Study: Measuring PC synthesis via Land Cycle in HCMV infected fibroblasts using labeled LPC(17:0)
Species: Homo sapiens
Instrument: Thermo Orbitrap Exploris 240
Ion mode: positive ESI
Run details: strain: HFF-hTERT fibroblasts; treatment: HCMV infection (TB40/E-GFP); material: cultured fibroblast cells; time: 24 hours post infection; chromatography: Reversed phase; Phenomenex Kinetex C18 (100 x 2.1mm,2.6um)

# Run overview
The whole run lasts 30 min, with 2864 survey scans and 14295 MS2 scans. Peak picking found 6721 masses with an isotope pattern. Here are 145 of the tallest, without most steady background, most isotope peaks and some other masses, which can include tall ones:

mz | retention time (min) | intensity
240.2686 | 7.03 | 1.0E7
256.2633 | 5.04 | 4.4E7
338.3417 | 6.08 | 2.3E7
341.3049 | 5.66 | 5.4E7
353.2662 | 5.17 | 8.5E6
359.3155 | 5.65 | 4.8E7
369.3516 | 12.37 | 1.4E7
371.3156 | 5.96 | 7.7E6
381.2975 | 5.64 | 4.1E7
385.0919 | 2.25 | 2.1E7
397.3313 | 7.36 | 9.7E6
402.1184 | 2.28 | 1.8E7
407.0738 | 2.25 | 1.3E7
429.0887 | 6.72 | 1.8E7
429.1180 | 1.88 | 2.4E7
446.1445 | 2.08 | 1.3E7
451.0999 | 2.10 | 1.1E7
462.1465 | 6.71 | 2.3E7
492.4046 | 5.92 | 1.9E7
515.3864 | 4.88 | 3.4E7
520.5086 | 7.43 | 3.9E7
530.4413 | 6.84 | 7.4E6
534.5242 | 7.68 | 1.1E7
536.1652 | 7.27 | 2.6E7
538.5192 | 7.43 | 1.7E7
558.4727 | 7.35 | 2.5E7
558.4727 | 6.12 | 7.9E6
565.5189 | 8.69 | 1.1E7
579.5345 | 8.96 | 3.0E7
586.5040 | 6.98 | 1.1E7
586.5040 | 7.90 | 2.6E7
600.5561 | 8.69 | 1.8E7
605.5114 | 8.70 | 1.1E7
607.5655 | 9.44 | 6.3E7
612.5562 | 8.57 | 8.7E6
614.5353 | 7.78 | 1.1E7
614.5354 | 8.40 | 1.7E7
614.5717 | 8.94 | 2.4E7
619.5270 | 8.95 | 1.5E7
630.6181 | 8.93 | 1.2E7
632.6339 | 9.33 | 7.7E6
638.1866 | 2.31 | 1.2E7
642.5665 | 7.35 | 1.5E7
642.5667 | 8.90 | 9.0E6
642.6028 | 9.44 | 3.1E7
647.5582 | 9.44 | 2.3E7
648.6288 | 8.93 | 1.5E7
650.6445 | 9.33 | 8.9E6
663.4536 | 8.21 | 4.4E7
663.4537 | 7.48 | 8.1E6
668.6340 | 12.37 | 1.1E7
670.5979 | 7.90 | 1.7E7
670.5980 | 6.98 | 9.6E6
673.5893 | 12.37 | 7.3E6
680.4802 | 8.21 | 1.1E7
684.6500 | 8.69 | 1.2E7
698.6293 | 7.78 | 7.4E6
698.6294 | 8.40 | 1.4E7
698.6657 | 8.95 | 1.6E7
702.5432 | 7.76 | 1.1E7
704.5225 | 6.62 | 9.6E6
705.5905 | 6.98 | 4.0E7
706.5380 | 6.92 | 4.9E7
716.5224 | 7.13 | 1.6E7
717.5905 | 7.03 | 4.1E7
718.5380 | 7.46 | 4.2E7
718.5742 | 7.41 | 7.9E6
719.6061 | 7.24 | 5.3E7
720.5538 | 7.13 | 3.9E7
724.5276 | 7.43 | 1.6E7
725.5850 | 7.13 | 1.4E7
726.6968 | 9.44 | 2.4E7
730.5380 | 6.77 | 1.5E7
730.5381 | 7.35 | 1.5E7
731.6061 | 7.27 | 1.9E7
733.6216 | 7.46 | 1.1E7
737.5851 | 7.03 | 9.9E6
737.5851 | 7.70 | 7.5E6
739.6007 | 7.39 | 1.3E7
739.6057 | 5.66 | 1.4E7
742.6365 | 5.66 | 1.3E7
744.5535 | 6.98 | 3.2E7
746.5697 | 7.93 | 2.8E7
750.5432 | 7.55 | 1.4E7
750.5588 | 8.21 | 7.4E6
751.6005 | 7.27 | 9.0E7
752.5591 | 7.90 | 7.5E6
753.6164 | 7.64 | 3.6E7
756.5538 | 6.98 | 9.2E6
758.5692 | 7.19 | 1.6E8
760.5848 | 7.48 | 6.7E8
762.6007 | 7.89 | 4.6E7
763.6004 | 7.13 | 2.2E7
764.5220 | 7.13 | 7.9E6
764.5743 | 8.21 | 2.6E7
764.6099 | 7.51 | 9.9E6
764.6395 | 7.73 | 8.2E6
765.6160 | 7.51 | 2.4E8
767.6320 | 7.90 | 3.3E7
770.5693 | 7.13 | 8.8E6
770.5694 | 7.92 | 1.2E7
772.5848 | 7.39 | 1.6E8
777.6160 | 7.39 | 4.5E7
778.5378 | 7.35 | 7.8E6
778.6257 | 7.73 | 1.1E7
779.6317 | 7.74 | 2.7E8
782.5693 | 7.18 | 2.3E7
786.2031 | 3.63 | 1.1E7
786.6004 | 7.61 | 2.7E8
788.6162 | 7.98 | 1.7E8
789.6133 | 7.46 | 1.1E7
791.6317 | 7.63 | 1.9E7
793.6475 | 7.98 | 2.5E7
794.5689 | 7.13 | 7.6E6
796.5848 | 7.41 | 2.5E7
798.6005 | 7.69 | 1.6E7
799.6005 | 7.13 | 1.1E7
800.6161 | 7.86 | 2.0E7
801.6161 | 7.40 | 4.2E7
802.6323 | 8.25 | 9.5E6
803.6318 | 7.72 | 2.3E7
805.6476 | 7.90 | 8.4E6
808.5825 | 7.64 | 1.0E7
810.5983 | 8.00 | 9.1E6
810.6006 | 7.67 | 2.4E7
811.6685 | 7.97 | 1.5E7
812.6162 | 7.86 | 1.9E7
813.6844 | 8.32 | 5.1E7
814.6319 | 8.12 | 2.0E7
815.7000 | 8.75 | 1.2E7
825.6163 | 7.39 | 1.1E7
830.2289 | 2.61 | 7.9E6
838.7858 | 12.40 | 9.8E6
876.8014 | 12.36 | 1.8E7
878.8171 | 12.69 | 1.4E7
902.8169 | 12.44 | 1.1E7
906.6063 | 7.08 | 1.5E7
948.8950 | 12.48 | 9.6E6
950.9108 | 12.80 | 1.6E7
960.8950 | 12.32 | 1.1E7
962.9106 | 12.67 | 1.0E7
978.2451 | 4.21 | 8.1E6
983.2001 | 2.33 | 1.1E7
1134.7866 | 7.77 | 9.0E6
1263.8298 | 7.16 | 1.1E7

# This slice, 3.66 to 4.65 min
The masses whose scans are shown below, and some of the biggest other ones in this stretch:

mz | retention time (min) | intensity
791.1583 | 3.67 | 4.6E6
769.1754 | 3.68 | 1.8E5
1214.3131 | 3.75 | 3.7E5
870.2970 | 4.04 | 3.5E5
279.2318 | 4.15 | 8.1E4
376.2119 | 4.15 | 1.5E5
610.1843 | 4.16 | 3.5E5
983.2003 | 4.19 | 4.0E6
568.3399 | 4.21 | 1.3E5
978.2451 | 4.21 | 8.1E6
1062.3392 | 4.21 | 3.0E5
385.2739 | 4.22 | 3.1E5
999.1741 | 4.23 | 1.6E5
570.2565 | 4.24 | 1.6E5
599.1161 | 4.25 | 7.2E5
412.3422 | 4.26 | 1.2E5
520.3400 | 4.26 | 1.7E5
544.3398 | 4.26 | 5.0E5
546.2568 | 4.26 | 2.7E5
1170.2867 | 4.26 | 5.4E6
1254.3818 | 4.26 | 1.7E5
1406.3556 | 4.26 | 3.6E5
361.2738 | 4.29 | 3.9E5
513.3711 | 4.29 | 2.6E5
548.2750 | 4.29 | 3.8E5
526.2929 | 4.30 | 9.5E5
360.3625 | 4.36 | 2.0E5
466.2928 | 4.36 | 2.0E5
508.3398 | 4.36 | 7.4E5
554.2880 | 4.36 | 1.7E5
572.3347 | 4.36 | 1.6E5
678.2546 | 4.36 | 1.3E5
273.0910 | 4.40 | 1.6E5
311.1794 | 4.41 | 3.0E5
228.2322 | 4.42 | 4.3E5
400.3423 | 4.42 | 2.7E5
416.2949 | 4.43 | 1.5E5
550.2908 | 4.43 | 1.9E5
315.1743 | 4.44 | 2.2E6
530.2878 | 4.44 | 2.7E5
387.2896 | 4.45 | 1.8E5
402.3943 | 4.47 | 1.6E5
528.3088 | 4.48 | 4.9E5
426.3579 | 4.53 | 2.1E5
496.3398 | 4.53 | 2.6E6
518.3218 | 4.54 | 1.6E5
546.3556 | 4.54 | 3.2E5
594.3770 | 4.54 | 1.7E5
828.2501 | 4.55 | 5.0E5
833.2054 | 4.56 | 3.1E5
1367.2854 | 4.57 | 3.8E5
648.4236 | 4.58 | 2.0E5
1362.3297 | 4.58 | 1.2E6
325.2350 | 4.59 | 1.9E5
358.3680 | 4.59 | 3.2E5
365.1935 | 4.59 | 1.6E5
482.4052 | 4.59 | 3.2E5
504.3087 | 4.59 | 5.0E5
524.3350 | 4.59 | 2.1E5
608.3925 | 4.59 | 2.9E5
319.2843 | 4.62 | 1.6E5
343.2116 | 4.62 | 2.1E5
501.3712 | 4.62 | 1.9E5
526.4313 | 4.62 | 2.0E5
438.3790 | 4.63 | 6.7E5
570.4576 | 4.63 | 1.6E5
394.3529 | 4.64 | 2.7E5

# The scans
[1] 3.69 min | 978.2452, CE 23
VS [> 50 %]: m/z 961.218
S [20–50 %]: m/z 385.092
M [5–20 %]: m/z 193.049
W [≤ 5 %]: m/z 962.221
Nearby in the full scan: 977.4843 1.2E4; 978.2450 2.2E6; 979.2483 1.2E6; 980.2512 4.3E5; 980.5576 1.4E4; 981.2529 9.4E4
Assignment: [M+NH4]+ of C50H40O20, probably O=C1OCCOC(=O)c2ccc(cc2)C(=O)OCCOC(=O)c2ccc(cc2)C(=O)OCCOC(=O)c2ccc(cc2)C(=O)OCCOC(=O)c2ccc(cc2)C(=O)OCCOC(=O)c2ccc1cc2.
Possible structures for C50H40O20 [M+NH4]+ (probability): O=C1OCCOC(=O)c2ccc(cc2)C(=O)OCCOC(=O)c2ccc(cc2)C(=O)OCCOC(=O)c2ccc(cc2)C(=O)OCCOC(=O)c2ccc(cc2)C(=O)OCCOC(=O)c2ccc1cc2 80%; not listed 20%

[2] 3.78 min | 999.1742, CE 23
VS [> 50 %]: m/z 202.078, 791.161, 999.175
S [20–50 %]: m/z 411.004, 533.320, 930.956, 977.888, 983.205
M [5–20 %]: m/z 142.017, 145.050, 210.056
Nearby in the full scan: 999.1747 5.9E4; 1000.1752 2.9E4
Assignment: Comes out with scan 1, and together they fit one molecule, C50H40O20, as [M+NH4]+ there and [M+K]+ here. [M+K]+ of C50H40O20, probably O=C1OCCOC(=O)c2ccc(cc2)C(=O)OCCOC(=O)c2ccc(cc2)C(=O)OCCOC(=O)c2ccc(cc2)C(=O)OCCOC(=O)c2ccc(cc2)C(=O)OCCOC(=O)c2ccc1cc2. Another ion of the same compound would help confirm this.

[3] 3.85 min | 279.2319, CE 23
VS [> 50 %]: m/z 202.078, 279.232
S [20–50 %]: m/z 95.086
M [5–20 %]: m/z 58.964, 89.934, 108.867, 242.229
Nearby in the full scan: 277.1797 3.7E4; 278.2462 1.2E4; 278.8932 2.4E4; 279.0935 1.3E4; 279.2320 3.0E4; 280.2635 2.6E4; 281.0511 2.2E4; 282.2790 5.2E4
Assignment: Ion formula C18H31O2+; adduct and structure open. This scan alone may not settle the call. The spectrum may be mixed.

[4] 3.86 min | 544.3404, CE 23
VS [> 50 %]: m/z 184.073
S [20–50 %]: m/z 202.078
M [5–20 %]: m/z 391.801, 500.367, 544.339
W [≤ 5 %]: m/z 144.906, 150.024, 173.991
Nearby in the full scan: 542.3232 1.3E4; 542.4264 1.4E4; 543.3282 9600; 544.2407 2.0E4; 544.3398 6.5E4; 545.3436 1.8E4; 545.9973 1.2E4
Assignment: A weak lead: LPC 20:4, C28H50NO7P, [M+H]+. This scan alone may not settle the call.

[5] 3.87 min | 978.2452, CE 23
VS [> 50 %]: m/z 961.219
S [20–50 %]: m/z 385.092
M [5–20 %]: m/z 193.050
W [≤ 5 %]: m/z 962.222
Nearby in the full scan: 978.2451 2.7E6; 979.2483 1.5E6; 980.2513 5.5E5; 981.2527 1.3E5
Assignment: [M+NH4]+ of C50H40O20, probably O=C1OCCOC(=O)c2ccc(cc2)C(=O)OCCOC(=O)c2ccc(cc2)C(=O)OCCOC(=O)c2ccc(cc2)C(=O)OCCOC(=O)c2ccc(cc2)C(=O)OCCOC(=O)c2ccc1cc2.
Possible structures for C50H40O20 [M+NH4]+ (probability): O=C1OCCOC(=O)c2ccc(cc2)C(=O)OCCOC(=O)c2ccc(cc2)C(=O)OCCOC(=O)c2ccc(cc2)C(=O)OCCOC(=O)c2ccc(cc2)C(=O)OCCOC(=O)c2ccc1cc2 80%; not listed 20%

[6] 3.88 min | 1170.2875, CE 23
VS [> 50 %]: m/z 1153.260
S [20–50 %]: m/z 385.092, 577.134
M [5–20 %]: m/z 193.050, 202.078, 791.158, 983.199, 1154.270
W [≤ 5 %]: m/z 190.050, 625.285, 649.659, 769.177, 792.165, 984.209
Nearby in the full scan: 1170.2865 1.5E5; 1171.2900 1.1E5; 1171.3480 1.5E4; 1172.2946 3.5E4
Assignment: [M+NH4]+ of C60H48O24; best candidate, uncertain: O=C1OCCOC(=O)c2ccc(cc2)C(=O)OCCOC(=O)c2ccc(cc2)C(=O)OCCOC(=O)c2ccc(cc2)C(=O)OCCOC(=O)c2ccc(cc2)C(=O)OCCOC(=O)c2ccc(cc2)C(=O)OCCOC(=O)c2ccc1cc2.
Possible structures for C60H48O24 [M+NH4]+ (probability): O=C1OCCOC(=O)c2ccc(cc2)C(=O)OCCOC(=O)c2ccc(cc2)C(=O)OCCOC(=O)c2ccc(cc2)C(=O)OCCOC(=O)c2ccc(cc2)C(=O)OCCOC(=O)c2ccc(cc2)C(=O)OCCOC(=O)c2ccc1cc2 66%; not listed 34%

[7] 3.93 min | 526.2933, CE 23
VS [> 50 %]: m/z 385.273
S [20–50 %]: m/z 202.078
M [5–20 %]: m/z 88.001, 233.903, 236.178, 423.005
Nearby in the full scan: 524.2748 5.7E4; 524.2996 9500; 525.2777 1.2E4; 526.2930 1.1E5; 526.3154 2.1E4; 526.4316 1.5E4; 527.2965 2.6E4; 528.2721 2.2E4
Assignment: Level 3: LPE 22:6 | C27H44NO7P | [M+H]+.

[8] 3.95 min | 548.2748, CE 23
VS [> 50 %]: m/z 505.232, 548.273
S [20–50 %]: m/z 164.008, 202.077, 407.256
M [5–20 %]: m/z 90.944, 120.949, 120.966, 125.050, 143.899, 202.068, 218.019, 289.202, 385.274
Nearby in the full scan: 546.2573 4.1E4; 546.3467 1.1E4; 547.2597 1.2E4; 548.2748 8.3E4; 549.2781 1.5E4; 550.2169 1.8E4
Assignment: Comes out with scan 7, and together they fit one molecule, C27H44NO7P, as [M+H]+ there and [M+Na]+ here. A weak lead: LPE 22:6, C27H44NO7P, [M+Na]+.

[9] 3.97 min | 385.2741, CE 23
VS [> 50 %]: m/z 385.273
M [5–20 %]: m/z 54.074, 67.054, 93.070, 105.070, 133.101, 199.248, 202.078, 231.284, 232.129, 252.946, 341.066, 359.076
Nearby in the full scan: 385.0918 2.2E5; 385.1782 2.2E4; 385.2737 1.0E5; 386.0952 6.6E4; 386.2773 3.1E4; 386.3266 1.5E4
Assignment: Elutes with scan 7, whose fragments include this mass, so it may be a piece formed before the scan. Without that clue: Ion formula C25H37O3+; adduct and structure open. This scan alone may not settle the call. The spectrum may be mixed.

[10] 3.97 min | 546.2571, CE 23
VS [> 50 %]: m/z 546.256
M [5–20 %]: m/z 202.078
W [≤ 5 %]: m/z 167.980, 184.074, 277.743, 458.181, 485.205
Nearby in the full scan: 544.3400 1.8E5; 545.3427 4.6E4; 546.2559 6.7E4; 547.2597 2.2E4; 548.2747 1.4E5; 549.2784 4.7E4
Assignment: Tentative formulas, best first: C29H37N3NaO6+ 0.36.

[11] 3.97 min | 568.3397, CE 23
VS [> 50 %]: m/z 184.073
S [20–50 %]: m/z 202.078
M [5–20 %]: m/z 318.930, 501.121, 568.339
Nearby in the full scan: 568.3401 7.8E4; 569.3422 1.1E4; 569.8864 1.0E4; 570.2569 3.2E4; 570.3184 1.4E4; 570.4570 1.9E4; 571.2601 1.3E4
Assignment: A weak lead: LPC 22:6, C30H50NO7P, [M+H]+.

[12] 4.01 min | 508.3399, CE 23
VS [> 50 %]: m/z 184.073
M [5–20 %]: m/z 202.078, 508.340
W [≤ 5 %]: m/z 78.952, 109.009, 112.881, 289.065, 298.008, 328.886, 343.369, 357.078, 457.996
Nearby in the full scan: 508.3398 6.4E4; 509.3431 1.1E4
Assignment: A weak lead: LPC 17:1, C25H50NO7P, [M+H]+.

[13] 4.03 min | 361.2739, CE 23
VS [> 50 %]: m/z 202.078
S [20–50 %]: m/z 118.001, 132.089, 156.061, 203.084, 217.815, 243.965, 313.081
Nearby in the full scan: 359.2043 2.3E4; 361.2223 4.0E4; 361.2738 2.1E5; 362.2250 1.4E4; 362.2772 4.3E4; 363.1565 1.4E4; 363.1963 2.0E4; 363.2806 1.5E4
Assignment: Ion formula C23H37O3+; adduct and structure open. This scan alone may not settle the call. Some main peaks are unassigned, so the spectrum may be mixed.

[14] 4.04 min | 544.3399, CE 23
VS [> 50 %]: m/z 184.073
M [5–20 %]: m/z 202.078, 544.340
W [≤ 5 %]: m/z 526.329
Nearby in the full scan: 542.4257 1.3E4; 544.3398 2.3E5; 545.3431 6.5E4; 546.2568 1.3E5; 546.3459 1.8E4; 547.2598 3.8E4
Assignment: Ion formula C28H51NO7P+; adduct and structure open. Likely class: Glycerophospholipids.

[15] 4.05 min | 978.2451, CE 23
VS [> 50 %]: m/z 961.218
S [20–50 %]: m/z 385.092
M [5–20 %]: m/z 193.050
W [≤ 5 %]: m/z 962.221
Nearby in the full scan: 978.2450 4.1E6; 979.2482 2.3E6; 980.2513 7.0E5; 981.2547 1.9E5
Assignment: [M+NH4]+ of C50H40O20, probably O=C1OCCOC(=O)c2ccc(cc2)C(=O)OCCOC(=O)c2ccc(cc2)C(=O)OCCOC(=O)c2ccc(cc2)C(=O)OCCOC(=O)c2ccc(cc2)C(=O)OCCOC(=O)c2ccc1cc2.
Possible structures for C50H40O20 [M+NH4]+ (probability): O=C1OCCOC(=O)c2ccc(cc2)C(=O)OCCOC(=O)c2ccc(cc2)C(=O)OCCOC(=O)c2ccc(cc2)C(=O)OCCOC(=O)c2ccc(cc2)C(=O)OCCOC(=O)c2ccc1cc2 80%; not listed 20%

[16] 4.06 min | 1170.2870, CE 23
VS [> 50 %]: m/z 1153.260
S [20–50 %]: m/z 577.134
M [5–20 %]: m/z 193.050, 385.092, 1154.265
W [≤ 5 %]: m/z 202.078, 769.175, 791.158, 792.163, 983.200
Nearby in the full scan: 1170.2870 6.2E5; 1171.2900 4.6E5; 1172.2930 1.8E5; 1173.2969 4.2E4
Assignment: [M+NH4]+ of C60H48O24; best candidate, uncertain: O=C1OCCOC(=O)c2ccc(cc2)C(=O)OCCOC(=O)c2ccc(cc2)C(=O)OCCOC(=O)c2ccc(cc2)C(=O)OCCOC(=O)c2ccc(cc2)C(=O)OCCOC(=O)c2ccc(cc2)C(=O)OCCOC(=O)c2ccc1cc2.
Possible structures for C60H48O24 [M+NH4]+ (probability): O=C1OCCOC(=O)c2ccc(cc2)C(=O)OCCOC(=O)c2ccc(cc2)C(=O)OCCOC(=O)c2ccc(cc2)C(=O)OCCOC(=O)c2ccc(cc2)C(=O)OCCOC(=O)c2ccc(cc2)C(=O)OCCOC(=O)c2ccc1cc2 67%; not listed 33%

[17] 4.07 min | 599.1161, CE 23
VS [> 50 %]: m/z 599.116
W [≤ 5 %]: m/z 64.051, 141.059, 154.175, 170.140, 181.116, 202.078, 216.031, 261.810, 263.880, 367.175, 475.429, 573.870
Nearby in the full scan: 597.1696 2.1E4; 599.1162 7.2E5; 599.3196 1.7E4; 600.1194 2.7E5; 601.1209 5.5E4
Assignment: Ion formula probably C30H24NaO12+. This scan alone may not settle the call.

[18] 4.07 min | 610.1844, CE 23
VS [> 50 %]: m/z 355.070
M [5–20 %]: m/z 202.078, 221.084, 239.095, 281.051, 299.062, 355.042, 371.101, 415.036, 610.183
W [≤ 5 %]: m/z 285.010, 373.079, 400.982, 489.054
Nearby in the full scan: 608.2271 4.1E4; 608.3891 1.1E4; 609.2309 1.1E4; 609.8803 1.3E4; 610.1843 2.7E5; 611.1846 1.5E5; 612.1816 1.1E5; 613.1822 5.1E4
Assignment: Likely siloxane background ion.

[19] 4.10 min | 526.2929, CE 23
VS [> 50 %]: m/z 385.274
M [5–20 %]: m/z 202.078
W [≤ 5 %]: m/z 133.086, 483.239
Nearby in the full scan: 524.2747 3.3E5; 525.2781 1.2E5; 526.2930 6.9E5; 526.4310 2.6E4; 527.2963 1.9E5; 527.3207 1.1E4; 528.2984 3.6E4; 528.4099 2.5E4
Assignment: Fragments are those of a lysophosphatidylethanolamine. Mass fits LPE 22:6, C27H44NO7P, as [M+H]+. Double-bond position and branching are not determined.

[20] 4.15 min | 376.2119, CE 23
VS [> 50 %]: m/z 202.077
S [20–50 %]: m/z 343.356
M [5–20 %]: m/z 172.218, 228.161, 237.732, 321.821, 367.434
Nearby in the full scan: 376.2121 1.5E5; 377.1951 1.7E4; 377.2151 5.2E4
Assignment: Ion formula probably C21H30NO5+. Another ion of the same compound would help confirm this.

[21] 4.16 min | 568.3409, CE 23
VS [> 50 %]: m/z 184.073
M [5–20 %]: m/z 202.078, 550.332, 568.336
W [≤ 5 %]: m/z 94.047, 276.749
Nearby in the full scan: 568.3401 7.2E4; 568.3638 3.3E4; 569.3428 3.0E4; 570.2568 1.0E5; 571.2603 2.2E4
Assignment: A weak lead: LPC 22:6, C30H50NO7P, [M+H]+.

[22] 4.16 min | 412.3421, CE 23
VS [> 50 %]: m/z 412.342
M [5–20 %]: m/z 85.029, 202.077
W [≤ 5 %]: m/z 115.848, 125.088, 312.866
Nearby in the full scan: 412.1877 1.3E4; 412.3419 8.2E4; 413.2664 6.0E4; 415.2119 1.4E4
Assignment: Ion formula probably C24H46NO4+.

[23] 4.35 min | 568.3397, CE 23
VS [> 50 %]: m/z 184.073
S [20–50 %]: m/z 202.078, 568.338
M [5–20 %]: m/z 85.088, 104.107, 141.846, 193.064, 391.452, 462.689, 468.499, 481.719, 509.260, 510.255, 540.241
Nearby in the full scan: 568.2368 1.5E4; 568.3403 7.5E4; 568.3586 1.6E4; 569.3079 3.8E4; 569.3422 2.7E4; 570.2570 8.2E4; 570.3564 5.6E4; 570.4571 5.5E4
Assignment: Probably LPC 22:6, C30H50NO7P, as [M+H]+.

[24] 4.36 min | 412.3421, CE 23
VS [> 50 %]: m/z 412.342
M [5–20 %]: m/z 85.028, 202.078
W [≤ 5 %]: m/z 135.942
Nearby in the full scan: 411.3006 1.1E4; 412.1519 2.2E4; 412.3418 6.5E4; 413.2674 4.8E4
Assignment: Ion formula C24H46NO4+; adduct and structure open. This scan alone may not settle the call.

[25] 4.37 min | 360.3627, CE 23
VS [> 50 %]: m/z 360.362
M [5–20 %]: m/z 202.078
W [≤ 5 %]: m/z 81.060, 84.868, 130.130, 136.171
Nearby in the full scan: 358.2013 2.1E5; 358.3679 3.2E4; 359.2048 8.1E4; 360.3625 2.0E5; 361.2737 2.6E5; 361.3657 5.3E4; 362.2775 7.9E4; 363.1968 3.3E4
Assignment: Ion formula probably C25H46N+. This scan alone may not settle the call.

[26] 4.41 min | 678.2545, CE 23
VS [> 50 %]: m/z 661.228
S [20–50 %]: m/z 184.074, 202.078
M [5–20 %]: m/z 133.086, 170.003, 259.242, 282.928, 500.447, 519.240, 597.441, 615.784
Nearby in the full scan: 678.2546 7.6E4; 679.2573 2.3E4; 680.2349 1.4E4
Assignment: Precursor loses NH3 to 661.228.

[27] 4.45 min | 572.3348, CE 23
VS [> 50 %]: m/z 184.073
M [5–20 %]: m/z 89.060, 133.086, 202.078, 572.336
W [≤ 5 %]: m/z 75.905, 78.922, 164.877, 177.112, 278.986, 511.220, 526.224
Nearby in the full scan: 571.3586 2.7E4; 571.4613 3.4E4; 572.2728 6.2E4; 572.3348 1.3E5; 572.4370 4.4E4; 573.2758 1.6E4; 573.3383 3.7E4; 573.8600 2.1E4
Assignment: Ion formula probably C29H51NO8P+. This scan alone may not settle the call.

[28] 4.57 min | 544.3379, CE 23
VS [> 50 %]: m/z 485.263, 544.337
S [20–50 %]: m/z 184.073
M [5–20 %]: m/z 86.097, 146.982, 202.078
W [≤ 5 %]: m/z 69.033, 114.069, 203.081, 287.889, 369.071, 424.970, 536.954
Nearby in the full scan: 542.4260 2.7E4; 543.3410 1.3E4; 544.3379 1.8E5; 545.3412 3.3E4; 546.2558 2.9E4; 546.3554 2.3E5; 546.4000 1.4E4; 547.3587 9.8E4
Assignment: A weak lead: LPC 18:1, C26H52NO7P, [M+Na]+.

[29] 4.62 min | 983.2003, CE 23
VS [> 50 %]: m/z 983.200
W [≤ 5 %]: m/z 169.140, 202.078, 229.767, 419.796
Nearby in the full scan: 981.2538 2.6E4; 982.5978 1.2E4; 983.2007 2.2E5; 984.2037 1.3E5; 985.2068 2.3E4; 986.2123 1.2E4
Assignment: This mass peaks at the same time as that of scan 1, and the two masses fit one molecule, C50H40O20, as [M+NH4]+ there and [M+Na]+ here. [M+Na]+ of C50H40O20, probably O=C1OCCOC(=O)c2ccc(cc2)C(=O)OCCOC(=O)c2ccc(cc2)C(=O)OCCOC(=O)c2ccc(cc2)C(=O)OCCOC(=O)c2ccc(cc2)C(=O)OCCOC(=O)c2ccc1cc2. Another ion of the same compound would help confirm this.

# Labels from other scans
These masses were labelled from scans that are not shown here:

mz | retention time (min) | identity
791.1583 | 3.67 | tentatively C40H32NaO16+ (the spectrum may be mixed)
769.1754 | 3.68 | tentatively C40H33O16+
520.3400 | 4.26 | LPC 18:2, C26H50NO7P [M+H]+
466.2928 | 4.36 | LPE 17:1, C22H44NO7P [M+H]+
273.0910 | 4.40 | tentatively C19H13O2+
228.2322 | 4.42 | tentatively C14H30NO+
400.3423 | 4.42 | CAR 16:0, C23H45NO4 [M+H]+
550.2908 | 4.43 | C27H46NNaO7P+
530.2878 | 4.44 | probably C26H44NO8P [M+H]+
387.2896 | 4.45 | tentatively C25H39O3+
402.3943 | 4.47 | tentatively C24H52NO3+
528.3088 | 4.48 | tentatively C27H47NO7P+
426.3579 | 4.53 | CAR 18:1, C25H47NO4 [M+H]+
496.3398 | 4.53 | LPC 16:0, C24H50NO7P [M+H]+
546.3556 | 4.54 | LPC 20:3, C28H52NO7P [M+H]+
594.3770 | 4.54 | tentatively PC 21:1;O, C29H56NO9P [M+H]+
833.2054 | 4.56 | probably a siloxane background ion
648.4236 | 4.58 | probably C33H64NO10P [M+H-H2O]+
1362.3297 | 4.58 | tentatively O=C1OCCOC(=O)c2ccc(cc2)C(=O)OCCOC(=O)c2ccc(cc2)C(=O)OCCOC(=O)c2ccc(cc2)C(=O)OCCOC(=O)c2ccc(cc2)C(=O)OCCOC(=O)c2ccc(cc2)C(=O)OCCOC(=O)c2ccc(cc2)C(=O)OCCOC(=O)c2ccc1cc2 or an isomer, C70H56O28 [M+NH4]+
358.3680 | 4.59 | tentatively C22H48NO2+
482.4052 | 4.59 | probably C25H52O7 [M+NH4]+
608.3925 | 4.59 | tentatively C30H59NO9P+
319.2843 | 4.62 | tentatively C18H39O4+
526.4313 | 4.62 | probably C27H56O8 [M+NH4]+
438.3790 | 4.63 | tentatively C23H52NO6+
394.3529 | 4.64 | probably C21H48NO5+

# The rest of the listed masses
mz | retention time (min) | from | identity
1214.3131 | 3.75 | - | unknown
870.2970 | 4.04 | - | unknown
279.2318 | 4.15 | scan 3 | probably C18H31O2+ (the spectrum may be mixed)
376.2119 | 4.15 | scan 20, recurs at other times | tentatively C21H30NO5+ (perhaps background, or a peak's tail)
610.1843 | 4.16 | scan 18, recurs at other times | probably a siloxane background ion (perhaps background, or a peak's tail)
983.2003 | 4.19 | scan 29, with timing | probably [M+Na]+ of the molecule that gives 978.2451 (C50H40O20), usually a lab contaminant
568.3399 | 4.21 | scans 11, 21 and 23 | likely LPC 22:6, C30H50NO7P [M+H]+
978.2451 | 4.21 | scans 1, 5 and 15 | likely O=C1OCCOC(=O)c2ccc(cc2)C(=O)OCCOC(=O)c2ccc(cc2)C(=O)OCCOC(=O)c2ccc(cc2)C(=O)OCCOC(=O)c2ccc(cc2)C(=O)OCCOC(=O)c2ccc1cc2, C50H40O20 [M+NH4]+, usually a lab contaminant
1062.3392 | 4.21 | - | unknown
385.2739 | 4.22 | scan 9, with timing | C25H37O3+, probably an in-source fragment of the molecule that gives 526.2929 (LPE 22:6)
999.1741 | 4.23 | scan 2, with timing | probably [M+K]+ of the molecule that gives 978.2451 (C50H40O20), usually a lab contaminant
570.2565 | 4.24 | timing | probably [M+2Na-H]+ of the molecule that gives 526.2929 (LPE 22:6)
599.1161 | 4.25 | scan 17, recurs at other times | tentatively C30H24NaO12+ (perhaps background, or a peak's tail)
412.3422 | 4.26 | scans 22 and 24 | tentatively C24H46NO4+
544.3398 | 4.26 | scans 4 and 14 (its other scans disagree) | tentatively LPC 20:4, C28H50NO7P [M+H]+
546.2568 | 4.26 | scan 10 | unknown
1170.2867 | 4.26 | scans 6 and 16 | tentatively O=C1OCCOC(=O)c2ccc(cc2)C(=O)OCCOC(=O)c2ccc(cc2)C(=O)OCCOC(=O)c2ccc(cc2)C(=O)OCCOC(=O)c2ccc(cc2)C(=O)OCCOC(=O)c2ccc(cc2)C(=O)OCCOC(=O)c2ccc1cc2, C60H48O24 [M+NH4]+
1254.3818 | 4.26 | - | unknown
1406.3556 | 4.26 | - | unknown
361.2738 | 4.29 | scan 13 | probably C23H37O3+ (the spectrum may be mixed)
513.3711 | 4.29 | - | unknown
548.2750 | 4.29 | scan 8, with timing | probably [M+Na]+ of the molecule that gives 526.2929 (LPE 22:6)
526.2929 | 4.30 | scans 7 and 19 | LPE 22:6, C27H44NO7P [M+H]+
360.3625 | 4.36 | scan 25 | tentatively C25H46N+
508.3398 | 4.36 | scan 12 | tentatively LPC 17:1, C25H50NO7P [M+H]+, often an added standard
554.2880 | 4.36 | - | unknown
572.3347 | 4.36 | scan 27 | tentatively C29H51NO8P+
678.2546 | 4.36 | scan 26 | unknown
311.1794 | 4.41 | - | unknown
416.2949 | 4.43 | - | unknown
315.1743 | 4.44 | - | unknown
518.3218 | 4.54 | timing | probably [M+Na]+ of the molecule that gives 496.3398 (LPC 16:0)
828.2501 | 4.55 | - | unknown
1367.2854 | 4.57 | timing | probably [M+Na]+ of the molecule that gives 1362.3297 (C70H56O28)
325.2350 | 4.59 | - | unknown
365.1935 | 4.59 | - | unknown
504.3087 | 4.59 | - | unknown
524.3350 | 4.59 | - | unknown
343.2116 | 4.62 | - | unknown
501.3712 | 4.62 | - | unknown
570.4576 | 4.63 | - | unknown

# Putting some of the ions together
- At 4.21 min, 3 masses probably come from one molecule, likely O=C1OCCOC(=O)c2ccc(cc2)C(=O)OCCOC(=O)c2ccc(cc2)C(=O)OCCOC(=O)c2ccc(cc2)C(=O)OCCOC(=O)c2ccc(cc2)C(=O)OCCOC(=O)c2ccc1cc2 (C50H40O20), usually a lab contaminant: 978.2451 [M+NH4]+, 983.2003 [M+Na]+ and 999.1741 [M+K]+.
- At 4.30 min, 4 masses probably come from one molecule, LPE 22:6 (C27H44NO7P): 526.2929 [M+H]+, 548.2750 [M+Na]+, 570.2565 [M+2Na-H]+ and 385.2739 fragment.
- At 4.53 min, 2 masses probably come from one molecule, LPC 16:0 (C24H50NO7P): 496.3398 [M+H]+ and 518.3218 [M+Na]+.
- At 4.58 min, 2 masses probably come from one molecule, tentatively O=C1OCCOC(=O)c2ccc(cc2)C(=O)OCCOC(=O)c2ccc(cc2)C(=O)OCCOC(=O)c2ccc(cc2)C(=O)OCCOC(=O)c2ccc(cc2)C(=O)OCCOC(=O)c2ccc(cc2)C(=O)OCCOC(=O)c2ccc(cc2)C(=O)OCCOC(=O)c2ccc1cc2 or an isomer (C70H56O28): 1362.3297 [M+NH4]+ and 1367.2854 [M+Na]+.